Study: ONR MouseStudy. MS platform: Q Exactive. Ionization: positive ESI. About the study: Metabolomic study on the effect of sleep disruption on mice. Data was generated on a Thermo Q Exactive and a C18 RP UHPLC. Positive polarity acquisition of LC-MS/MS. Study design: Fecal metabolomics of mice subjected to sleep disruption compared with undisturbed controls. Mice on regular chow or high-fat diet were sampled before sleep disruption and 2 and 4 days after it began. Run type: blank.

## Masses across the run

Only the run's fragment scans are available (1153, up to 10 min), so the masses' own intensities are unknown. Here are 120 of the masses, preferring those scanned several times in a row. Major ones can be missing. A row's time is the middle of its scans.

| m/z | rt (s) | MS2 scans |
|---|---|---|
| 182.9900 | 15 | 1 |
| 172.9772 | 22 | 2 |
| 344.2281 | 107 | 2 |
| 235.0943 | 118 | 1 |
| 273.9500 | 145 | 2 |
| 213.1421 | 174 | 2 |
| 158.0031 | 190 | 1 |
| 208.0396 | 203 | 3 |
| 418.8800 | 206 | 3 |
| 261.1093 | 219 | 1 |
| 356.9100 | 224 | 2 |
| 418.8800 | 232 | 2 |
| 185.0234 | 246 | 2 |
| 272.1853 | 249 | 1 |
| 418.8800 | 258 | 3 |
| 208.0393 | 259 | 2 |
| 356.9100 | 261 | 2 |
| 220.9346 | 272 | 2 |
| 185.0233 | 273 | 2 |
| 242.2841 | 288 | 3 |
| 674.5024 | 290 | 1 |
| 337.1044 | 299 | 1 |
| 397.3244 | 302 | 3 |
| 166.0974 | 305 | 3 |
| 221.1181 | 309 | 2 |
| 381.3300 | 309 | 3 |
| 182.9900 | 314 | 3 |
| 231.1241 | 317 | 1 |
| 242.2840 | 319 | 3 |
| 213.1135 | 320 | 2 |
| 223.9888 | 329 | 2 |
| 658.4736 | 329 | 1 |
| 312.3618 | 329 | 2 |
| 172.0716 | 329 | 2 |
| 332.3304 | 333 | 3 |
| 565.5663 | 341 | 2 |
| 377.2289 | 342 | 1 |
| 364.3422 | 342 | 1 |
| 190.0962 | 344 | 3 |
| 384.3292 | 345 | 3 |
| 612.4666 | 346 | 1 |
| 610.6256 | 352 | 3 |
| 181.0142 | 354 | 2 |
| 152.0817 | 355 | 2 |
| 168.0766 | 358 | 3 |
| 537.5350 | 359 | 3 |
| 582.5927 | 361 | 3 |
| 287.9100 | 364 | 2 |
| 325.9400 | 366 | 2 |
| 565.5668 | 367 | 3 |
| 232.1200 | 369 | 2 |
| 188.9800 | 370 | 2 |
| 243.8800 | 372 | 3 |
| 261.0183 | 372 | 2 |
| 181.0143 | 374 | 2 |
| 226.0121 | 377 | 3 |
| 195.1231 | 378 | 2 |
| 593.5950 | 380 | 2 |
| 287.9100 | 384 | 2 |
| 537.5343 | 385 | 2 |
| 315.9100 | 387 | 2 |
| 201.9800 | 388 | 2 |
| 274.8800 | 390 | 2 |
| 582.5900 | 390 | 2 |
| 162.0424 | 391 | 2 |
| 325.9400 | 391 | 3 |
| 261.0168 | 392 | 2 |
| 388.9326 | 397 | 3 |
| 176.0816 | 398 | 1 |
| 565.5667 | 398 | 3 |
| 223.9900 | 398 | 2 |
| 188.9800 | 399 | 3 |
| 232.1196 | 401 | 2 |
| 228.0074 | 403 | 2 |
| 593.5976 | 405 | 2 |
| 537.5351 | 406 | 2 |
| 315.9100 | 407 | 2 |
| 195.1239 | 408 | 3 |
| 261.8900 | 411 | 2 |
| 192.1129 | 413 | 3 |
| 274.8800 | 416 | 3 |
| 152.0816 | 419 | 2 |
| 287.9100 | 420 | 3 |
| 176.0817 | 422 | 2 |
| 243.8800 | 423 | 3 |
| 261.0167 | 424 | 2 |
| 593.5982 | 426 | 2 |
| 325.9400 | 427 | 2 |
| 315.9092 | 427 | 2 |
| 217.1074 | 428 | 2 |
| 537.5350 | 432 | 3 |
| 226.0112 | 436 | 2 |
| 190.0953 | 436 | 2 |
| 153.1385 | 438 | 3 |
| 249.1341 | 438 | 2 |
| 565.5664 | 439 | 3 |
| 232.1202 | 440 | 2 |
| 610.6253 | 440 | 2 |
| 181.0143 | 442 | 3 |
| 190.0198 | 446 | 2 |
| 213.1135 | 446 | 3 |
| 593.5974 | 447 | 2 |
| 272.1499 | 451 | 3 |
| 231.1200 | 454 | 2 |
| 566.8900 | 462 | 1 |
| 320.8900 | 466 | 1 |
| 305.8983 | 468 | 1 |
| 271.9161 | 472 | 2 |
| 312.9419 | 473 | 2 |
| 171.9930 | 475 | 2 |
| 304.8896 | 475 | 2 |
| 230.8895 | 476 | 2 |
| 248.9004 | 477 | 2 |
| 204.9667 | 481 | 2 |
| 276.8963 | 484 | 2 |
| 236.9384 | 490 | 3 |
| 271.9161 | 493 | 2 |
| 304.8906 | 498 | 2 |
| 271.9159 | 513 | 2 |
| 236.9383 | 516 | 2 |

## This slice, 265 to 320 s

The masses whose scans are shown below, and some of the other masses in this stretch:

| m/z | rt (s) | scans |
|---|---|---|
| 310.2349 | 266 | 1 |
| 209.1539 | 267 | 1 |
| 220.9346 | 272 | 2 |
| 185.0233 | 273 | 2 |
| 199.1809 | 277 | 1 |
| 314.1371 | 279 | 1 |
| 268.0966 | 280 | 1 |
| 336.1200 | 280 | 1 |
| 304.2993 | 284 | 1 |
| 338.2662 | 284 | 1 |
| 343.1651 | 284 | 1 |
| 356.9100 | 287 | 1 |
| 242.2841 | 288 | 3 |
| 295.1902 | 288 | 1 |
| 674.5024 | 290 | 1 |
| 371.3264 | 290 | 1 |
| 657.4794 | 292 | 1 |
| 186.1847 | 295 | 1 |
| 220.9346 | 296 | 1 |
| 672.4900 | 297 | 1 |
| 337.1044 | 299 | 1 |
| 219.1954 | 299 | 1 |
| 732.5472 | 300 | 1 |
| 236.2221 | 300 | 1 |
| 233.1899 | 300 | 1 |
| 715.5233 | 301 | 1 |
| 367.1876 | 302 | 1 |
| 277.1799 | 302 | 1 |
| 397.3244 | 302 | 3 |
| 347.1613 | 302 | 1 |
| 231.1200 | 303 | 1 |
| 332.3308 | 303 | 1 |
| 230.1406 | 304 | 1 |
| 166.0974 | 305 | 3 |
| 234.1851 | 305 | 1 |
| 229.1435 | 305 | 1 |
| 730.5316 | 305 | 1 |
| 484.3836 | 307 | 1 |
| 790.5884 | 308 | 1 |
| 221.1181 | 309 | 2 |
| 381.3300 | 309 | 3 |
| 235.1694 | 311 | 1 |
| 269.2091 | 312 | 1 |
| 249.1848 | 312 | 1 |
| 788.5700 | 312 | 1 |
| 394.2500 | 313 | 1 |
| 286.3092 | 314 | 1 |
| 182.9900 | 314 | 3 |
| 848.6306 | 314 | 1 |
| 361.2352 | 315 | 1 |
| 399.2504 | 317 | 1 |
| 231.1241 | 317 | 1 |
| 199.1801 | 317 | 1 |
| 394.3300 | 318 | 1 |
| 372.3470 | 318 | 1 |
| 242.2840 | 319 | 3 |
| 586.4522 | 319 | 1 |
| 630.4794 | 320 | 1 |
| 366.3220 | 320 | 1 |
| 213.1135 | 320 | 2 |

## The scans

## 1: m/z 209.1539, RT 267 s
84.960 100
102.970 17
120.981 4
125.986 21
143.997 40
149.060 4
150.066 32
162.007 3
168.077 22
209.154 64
Tentative composition C13H21O2+. The call may need more than this one scan. Some main peaks are unassigned, so the spectrum may be mixed.

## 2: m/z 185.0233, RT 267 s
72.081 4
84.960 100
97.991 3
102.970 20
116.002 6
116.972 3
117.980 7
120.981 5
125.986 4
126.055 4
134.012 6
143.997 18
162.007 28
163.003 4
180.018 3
Likely calcium adduct ion: CaC5H9N2O3+. Estimated probability 0.93.

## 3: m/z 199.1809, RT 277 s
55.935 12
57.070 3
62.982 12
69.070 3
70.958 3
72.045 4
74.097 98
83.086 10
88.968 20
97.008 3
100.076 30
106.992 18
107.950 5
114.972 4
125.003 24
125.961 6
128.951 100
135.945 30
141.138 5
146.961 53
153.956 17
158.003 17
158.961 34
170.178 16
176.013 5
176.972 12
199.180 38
Tentative composition C11H23N2O+. This scan alone may not settle the call. Some main peaks are unassigned, so the spectrum may be mixed.

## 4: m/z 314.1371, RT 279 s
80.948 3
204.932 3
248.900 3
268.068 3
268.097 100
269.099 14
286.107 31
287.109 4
[M+H]+ of C18H19NO4, probably Coumarin 314, CCOC(=O)c1cc2cc3c4c(c2oc1=O)CCCN4CCC3. This scan alone may not settle the call. Estimated probability 0.78.
Fragment ions:
m/z 286.107 C16H16NO4+
m/z 268.097 C16H14NO3+
Possible structures for C18H19NO4 [M+H]+ (probability):
Coumarin 314, CCOC(=O)c1cc2cc3c4c(c2oc1=O)CCCN4CCC3 (0.78)
none of these (0.22)

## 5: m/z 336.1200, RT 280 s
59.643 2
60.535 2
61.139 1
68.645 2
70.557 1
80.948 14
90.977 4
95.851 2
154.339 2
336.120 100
Elutes with scan 4, and the two masses fit one molecule, C18H19NO4, as [M+H]+ there and [M+Na]+ here. The ion is then C18H19NNaO4+.

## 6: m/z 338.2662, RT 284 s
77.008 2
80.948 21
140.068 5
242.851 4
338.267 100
Tentative composition C20H36NO3+. This scan alone may not settle the call.

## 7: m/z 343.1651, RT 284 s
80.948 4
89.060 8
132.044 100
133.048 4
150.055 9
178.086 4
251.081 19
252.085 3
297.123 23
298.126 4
Tentatively CCOC(=O)Nc1ccccc1Cc1ccccc1NC(=O)OCC or a related isomer (C19H22N2O4, [M+H]+). Estimated probability 0.52.
Fragment ions:
m/z 297.123 C17H17N2O3+
m/z 178.086 C10H12NO2+
m/z 150.055 C8H8NO2+
m/z 132.044 C8H6NO+
Possible structures for C19H22N2O4 [M+H]+ (probability):
CCOC(=O)Nc1ccccc1Cc1ccccc1NC(=O)OCC (0.32)
CCOC(=O)Nc1ccc(Cc2ccc(NC(=O)OCC)cc2)cc1 (0.26)
CCOC(=O)Nc1ccc(Cc2ccccc2NC(=O)OCC)cc1 (0.06)
none of these (0.36)

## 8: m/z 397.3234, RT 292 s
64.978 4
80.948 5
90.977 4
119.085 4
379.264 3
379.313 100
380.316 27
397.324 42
Precursor loses H2O to 379.313. Formula candidates: C26H41N2O+, score 0.39; C24H46O2P+, score 0.11.

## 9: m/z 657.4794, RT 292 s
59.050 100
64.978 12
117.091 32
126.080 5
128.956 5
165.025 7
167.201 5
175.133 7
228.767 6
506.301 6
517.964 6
[M+H]+ of C33H68O12, probably PPG (11), CC(O)COC(C)COC(C)COC(C)COC(C)COC(C)COC(C)COC(C)COC(C)COC(C)COC(C)CO. This scan alone may not settle the call. Estimated probability 0.86.
Fragment ions:
m/z 175.133 C9H19O3+
m/z 117.091 C6H13O2+
m/z 59.050 C3H7O+
Possible structures for C33H68O12 [M+H]+ (probability):
PPG (11), CC(O)COC(C)COC(C)COC(C)COC(C)COC(C)COC(C)COC(C)COC(C)COC(C)COC(C)CO (0.86)
none of these (0.14)

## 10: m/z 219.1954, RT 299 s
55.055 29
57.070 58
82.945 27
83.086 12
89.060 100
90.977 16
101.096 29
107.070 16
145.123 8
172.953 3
[M+H]+ of C12H26O3, probably 1-[2-(2-butoxyethoxy)ethoxy]butane, CCCCOCCOCCOCCCC. Estimated probability 0.70.
Fragment ions:
m/z 145.123 C8H17O2+
m/z 107.070 C4H11O3+
m/z 101.096 C6H13O+
m/z 83.086 C6H11+
m/z 57.070 C4H9+
m/z 55.055 C4H7+
Possible structures for C12H26O3 [M+H]+ (probability):
1-[2-(2-butoxyethoxy)ethoxy]butane, CCCCOCCOCCOCCCC (0.70)
none of these (0.30)

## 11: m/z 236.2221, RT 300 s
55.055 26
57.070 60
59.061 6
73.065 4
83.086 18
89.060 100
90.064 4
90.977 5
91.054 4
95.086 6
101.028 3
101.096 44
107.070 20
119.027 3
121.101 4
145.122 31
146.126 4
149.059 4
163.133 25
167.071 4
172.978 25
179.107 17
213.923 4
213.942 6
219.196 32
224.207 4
Appears at about the same time as scan 10, and the two masses fit one molecule, C12H26O3, as [M+H]+ there and [M+NH4]+ here. [M+NH4]+ of C12H26O3, probably 1-[2-(2-butoxyethoxy)ethoxy]butane, CCCCOCCOCCOCCCC. Estimated probability 0.75.
Fragment ions:
m/z 219.196 C12H27O3+
m/z 163.133 C8H19O3+
m/z 121.101 C9H13+
m/z 107.070 C4H11O3+
m/z 101.096 C6H13O+
m/z 95.086 C7H11+
m/z 83.086 C6H11+
m/z 73.065 C4H9O+
m/z 57.070 C4H9+
m/z 55.055 C4H7+
Possible structures for C12H26O3 [M+NH4]+ (probability):
1-[2-(2-butoxyethoxy)ethoxy]butane, CCCCOCCOCCOCCCC (0.75)
none of these (0.25)

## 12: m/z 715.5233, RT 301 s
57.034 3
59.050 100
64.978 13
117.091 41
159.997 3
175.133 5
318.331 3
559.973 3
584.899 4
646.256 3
[M+H]+ of C36H74O13, probably PPG (12), CC(O)COC(C)COC(C)COC(C)COC(C)COC(C)COC(C)COC(C)COC(C)COC(C)COC(C)COC(C)CO. This scan alone may not settle the call. Estimated probability 0.82.
Fragment ions:
m/z 175.133 C9H19O3+
m/z 117.091 C6H13O2+
m/z 59.050 C3H7O+
Possible structures for C36H74O13 [M+H]+ (probability):
PPG (12), CC(O)COC(C)COC(C)COC(C)COC(C)COC(C)COC(C)COC(C)COC(C)COC(C)COC(C)COC(C)CO (0.82)
none of these (0.18)

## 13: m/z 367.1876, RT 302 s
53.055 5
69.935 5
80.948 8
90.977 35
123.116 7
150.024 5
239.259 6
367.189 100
Tentative composition C21H28NaO4+.

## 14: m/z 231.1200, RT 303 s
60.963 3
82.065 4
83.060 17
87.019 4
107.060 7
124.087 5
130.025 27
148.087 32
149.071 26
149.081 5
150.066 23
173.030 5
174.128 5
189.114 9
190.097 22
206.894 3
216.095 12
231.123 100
Low-mass fragments fit 107.060 C6H7N2+, 83.060 C4H7N2+, 82.065 C5H8N+.

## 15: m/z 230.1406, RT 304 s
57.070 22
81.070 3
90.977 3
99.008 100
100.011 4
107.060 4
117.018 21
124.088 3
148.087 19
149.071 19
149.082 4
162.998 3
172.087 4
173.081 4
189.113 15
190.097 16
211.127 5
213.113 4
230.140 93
Tentative composition C12H16N5+. This scan alone may not settle the call.

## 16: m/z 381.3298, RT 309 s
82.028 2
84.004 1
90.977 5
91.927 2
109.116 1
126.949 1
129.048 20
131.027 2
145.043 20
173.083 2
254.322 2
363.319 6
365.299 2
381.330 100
Precursor loses H2O to 363.319. Low-mass fragments fit 82.028 C4H4NO+.

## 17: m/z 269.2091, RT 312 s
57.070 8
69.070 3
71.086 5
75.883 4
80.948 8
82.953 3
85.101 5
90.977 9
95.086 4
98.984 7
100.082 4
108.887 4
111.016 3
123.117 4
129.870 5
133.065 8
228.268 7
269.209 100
Tentative composition C16H29O3+. The call may need more than this one scan.

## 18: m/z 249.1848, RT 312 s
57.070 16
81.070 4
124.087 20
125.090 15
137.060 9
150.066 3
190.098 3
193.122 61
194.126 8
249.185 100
[M+H]+ of C16H24O2, probably 3',5'-Bis(tert-butyl)-4'-hydroxyacetophenone, CC(=O)c1cc(C(C)(C)C)c(O)c(C(C)(C)C)c1. Estimated probability 0.71.
Fragment ions:
m/z 249.185 C16H25O2+ (precursor)
m/z 193.122 C12H17O2+
m/z 137.060 C8H9O2+
m/z 81.070 C6H9+
m/z 57.070 C4H9+
Possible structures for C16H24O2 [M+H]+ (probability):
3',5'-Bis(tert-butyl)-4'-hydroxyacetophenone, CC(=O)c1cc(C(C)(C)C)c(O)c(C(C)(C)C)c1 (0.71)
methyl 3,5-ditert-butylbenzoate, COC(=O)c1cc(C(C)(C)C)cc(C(C)(C)C)c1 (0.06)
3,5-ditert-butyl-2-methoxybenzaldehyde, COc1c(C=O)cc(C(C)(C)C)cc1C(C)(C)C (0.04)
none of these (0.19)

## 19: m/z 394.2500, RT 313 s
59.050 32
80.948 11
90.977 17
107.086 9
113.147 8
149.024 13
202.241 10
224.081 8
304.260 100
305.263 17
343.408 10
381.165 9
Low-mass fragments fit 107.086 C8H11+, 59.050 C3H7O+.

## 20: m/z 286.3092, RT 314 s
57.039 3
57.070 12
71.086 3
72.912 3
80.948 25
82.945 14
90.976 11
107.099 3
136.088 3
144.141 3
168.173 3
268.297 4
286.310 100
Low-mass fragments fit 71.086 C5H11+, 57.070 C4H9+.

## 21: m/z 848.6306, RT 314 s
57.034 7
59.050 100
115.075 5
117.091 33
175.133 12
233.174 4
[M+NH4]+ of C42H86O15, probably CC(O)COC(C)COC(C)COC(C)COC(C)COC(C)COC(C)COC(C)COC(C)COC(C)COC(C)COC(C)COC(C)COC(C)CO. Estimated probability 0.80. Likely class: Organooxygen compounds.
Fragment ions:
m/z 175.133 C9H19O3+
m/z 117.091 C6H13O2+
m/z 115.075 C6H11O2+
m/z 59.050 C3H7O+
m/z 57.034 C3H5O+
Possible structures for C42H86O15 [M+NH4]+ (probability):
CC(O)COC(C)COC(C)COC(C)COC(C)COC(C)COC(C)COC(C)COC(C)COC(C)COC(C)COC(C)COC(C)COC(C)CO (0.80)
none of these (0.20)

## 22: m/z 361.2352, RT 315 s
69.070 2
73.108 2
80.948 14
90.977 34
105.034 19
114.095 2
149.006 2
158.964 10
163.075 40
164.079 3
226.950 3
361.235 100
Tentative composition C20H34NaO4+. This scan alone may not settle the call. Estimated probability 0.72.
Fragment ions:
m/z 361.235 C20H34NaO4+ (precursor)
m/z 163.075 C10H11O2+
m/z 105.034 C7H5O+
m/z 69.070 C5H9+

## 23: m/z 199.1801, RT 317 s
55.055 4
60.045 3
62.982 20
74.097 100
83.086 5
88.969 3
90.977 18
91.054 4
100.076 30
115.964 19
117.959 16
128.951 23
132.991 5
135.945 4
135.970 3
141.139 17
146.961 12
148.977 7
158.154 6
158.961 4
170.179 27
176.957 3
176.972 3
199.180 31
Tentative composition C11H23N2O+. Estimated probability 0.63.
Fragment ions:
m/z 199.180 C11H23N2O+ (precursor)
m/z 158.154 C9H20NO+
m/z 141.139 C8H17N2+
m/z 100.076 C5H10NO+
m/z 83.086 C6H11+
m/z 74.097 C4H12N+
Possible structures for C11H22N2O [M+H]+ (probability):
3-cyclohexyl-1,1-diethylurea, CCN(CC)C(=O)NC1CCCCC1 (0.30)
none of these (0.70)

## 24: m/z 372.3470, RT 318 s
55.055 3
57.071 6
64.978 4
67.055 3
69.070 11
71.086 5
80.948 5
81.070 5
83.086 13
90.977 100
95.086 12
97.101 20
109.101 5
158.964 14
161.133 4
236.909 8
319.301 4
The ion is C22H46NO3+. Some main peaks are unassigned, so the spectrum may be mixed.

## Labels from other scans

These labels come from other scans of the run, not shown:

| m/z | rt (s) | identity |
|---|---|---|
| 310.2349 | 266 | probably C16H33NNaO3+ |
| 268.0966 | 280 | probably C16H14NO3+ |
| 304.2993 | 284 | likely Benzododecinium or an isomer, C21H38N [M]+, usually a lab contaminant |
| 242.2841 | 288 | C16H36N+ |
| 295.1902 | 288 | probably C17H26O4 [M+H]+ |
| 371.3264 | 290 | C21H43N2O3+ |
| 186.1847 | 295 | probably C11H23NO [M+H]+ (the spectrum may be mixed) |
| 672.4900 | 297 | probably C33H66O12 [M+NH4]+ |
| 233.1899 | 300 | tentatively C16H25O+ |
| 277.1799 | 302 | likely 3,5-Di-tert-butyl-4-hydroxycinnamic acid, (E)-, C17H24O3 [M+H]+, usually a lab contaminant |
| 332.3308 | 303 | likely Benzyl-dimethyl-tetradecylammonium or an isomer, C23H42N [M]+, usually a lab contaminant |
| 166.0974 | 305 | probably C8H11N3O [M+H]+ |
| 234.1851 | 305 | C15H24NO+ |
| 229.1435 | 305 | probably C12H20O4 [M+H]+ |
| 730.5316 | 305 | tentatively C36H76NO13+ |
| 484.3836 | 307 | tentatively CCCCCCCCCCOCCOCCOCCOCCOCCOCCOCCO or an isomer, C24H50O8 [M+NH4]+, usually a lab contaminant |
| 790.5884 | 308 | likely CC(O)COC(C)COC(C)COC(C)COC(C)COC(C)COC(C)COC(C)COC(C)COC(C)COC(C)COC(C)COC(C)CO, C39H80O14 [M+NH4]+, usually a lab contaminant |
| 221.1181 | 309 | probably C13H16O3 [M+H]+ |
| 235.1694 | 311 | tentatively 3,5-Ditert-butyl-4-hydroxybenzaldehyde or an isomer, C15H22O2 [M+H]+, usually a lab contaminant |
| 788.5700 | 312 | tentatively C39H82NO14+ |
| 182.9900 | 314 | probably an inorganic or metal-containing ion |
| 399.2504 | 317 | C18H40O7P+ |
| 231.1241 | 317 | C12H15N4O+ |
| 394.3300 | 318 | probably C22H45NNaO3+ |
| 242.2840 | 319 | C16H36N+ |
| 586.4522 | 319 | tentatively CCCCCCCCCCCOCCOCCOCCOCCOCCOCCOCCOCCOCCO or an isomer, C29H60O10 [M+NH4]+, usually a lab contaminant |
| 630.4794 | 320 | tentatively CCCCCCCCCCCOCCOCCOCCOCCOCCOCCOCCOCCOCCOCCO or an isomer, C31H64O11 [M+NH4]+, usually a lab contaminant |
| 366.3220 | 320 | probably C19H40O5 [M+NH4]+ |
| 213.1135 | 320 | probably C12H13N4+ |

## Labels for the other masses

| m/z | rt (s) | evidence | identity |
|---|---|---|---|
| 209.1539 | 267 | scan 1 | tentatively C13H21O2+ (the spectrum may be mixed) |
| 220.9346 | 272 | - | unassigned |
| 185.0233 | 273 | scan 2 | probably a calcium adduct ion |
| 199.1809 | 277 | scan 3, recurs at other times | tentatively C11H23N2O+ (the spectrum may be mixed) (perhaps background, or a peak's tail) |
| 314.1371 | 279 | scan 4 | likely Coumarin 314, C18H19NO4 [M+H]+, usually a lab contaminant |
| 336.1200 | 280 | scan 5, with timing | probably [M+Na]+ of the molecule that gives 314.1371 (likely Coumarin 314), usually a lab contaminant |
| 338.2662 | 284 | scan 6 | tentatively C20H36NO3+ |
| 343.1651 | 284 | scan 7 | tentatively CCOC(=O)Nc1ccccc1Cc1ccccc1NC(=O)OCC or an isomer, C19H22N2O4 [M+H]+, usually a lab contaminant |
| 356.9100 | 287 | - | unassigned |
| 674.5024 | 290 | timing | probably [M+NH4]+ of the molecule that gives 657.4794 (likely PPG (11)), usually a lab contaminant |
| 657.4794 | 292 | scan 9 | likely PPG (11), C33H68O12 [M+H]+, usually a lab contaminant |
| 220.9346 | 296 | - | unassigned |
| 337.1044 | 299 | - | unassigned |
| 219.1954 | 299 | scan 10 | likely 1-[2-(2-butoxyethoxy)ethoxy]butane, C12H26O3 [M+H]+, usually a lab contaminant |
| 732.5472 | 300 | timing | probably [M+NH4]+ of the molecule that gives 715.5233 (likely PPG (12)), usually a lab contaminant |
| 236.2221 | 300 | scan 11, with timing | probably [M+NH4]+ of the molecule that gives 219.1954 (likely 1-[2-(2-butoxyethoxy)ethoxy]butane), usually a lab contaminant |
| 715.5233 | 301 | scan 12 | likely PPG (12), C36H74O13 [M+H]+, usually a lab contaminant |
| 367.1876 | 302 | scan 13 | tentatively C21H28NaO4+ |
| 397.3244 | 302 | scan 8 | unassigned |
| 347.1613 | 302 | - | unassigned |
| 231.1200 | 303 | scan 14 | unassigned |
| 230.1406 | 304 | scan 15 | tentatively C12H16N5+ |
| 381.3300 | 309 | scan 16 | unassigned |
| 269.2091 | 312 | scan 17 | tentatively C16H29O3+ |
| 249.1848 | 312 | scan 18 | likely 3',5'-Bis(tert-butyl)-4'-hydroxyacetophenone, C16H24O2 [M+H]+, usually a lab contaminant |
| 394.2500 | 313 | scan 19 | unassigned |
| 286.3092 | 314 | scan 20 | unassigned |
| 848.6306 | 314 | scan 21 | likely CC(O)COC(C)COC(C)COC(C)COC(C)COC(C)COC(C)COC(C)COC(C)COC(C)COC(C)COC(C)COC(C)COC(C)CO, C42H86O15 [M+NH4]+, usually a lab contaminant |
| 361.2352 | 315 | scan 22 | tentatively C20H34NaO4+ |
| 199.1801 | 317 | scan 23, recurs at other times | tentatively C11H23N2O+ (perhaps background, or a peak's tail) |
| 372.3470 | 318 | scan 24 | probably C22H46NO3+ (the spectrum may be mixed) |

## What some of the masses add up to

- At 279 s, 2 masses probably come from one molecule, likely Coumarin 314 (C18H19NO4), usually a lab contaminant: 314.1371 [M+H]+ and 336.1200 [M+Na]+.
- At 292 s, 2 masses probably come from one molecule, likely PPG (11) (C33H68O12), usually a lab contaminant: 657.4794 [M+H]+ and 674.5024 [M+NH4]+.
- At 299 s, 2 masses probably come from one molecule, likely 1-[2-(2-butoxyethoxy)ethoxy]butane (C12H26O3), usually a lab contaminant: 219.1954 [M+H]+ and 236.2221 [M+NH4]+.
- At 301 s, 2 masses probably come from one molecule, likely PPG (12) (C36H74O13), usually a lab contaminant: 715.5233 [M+H]+ and 732.5472 [M+NH4]+.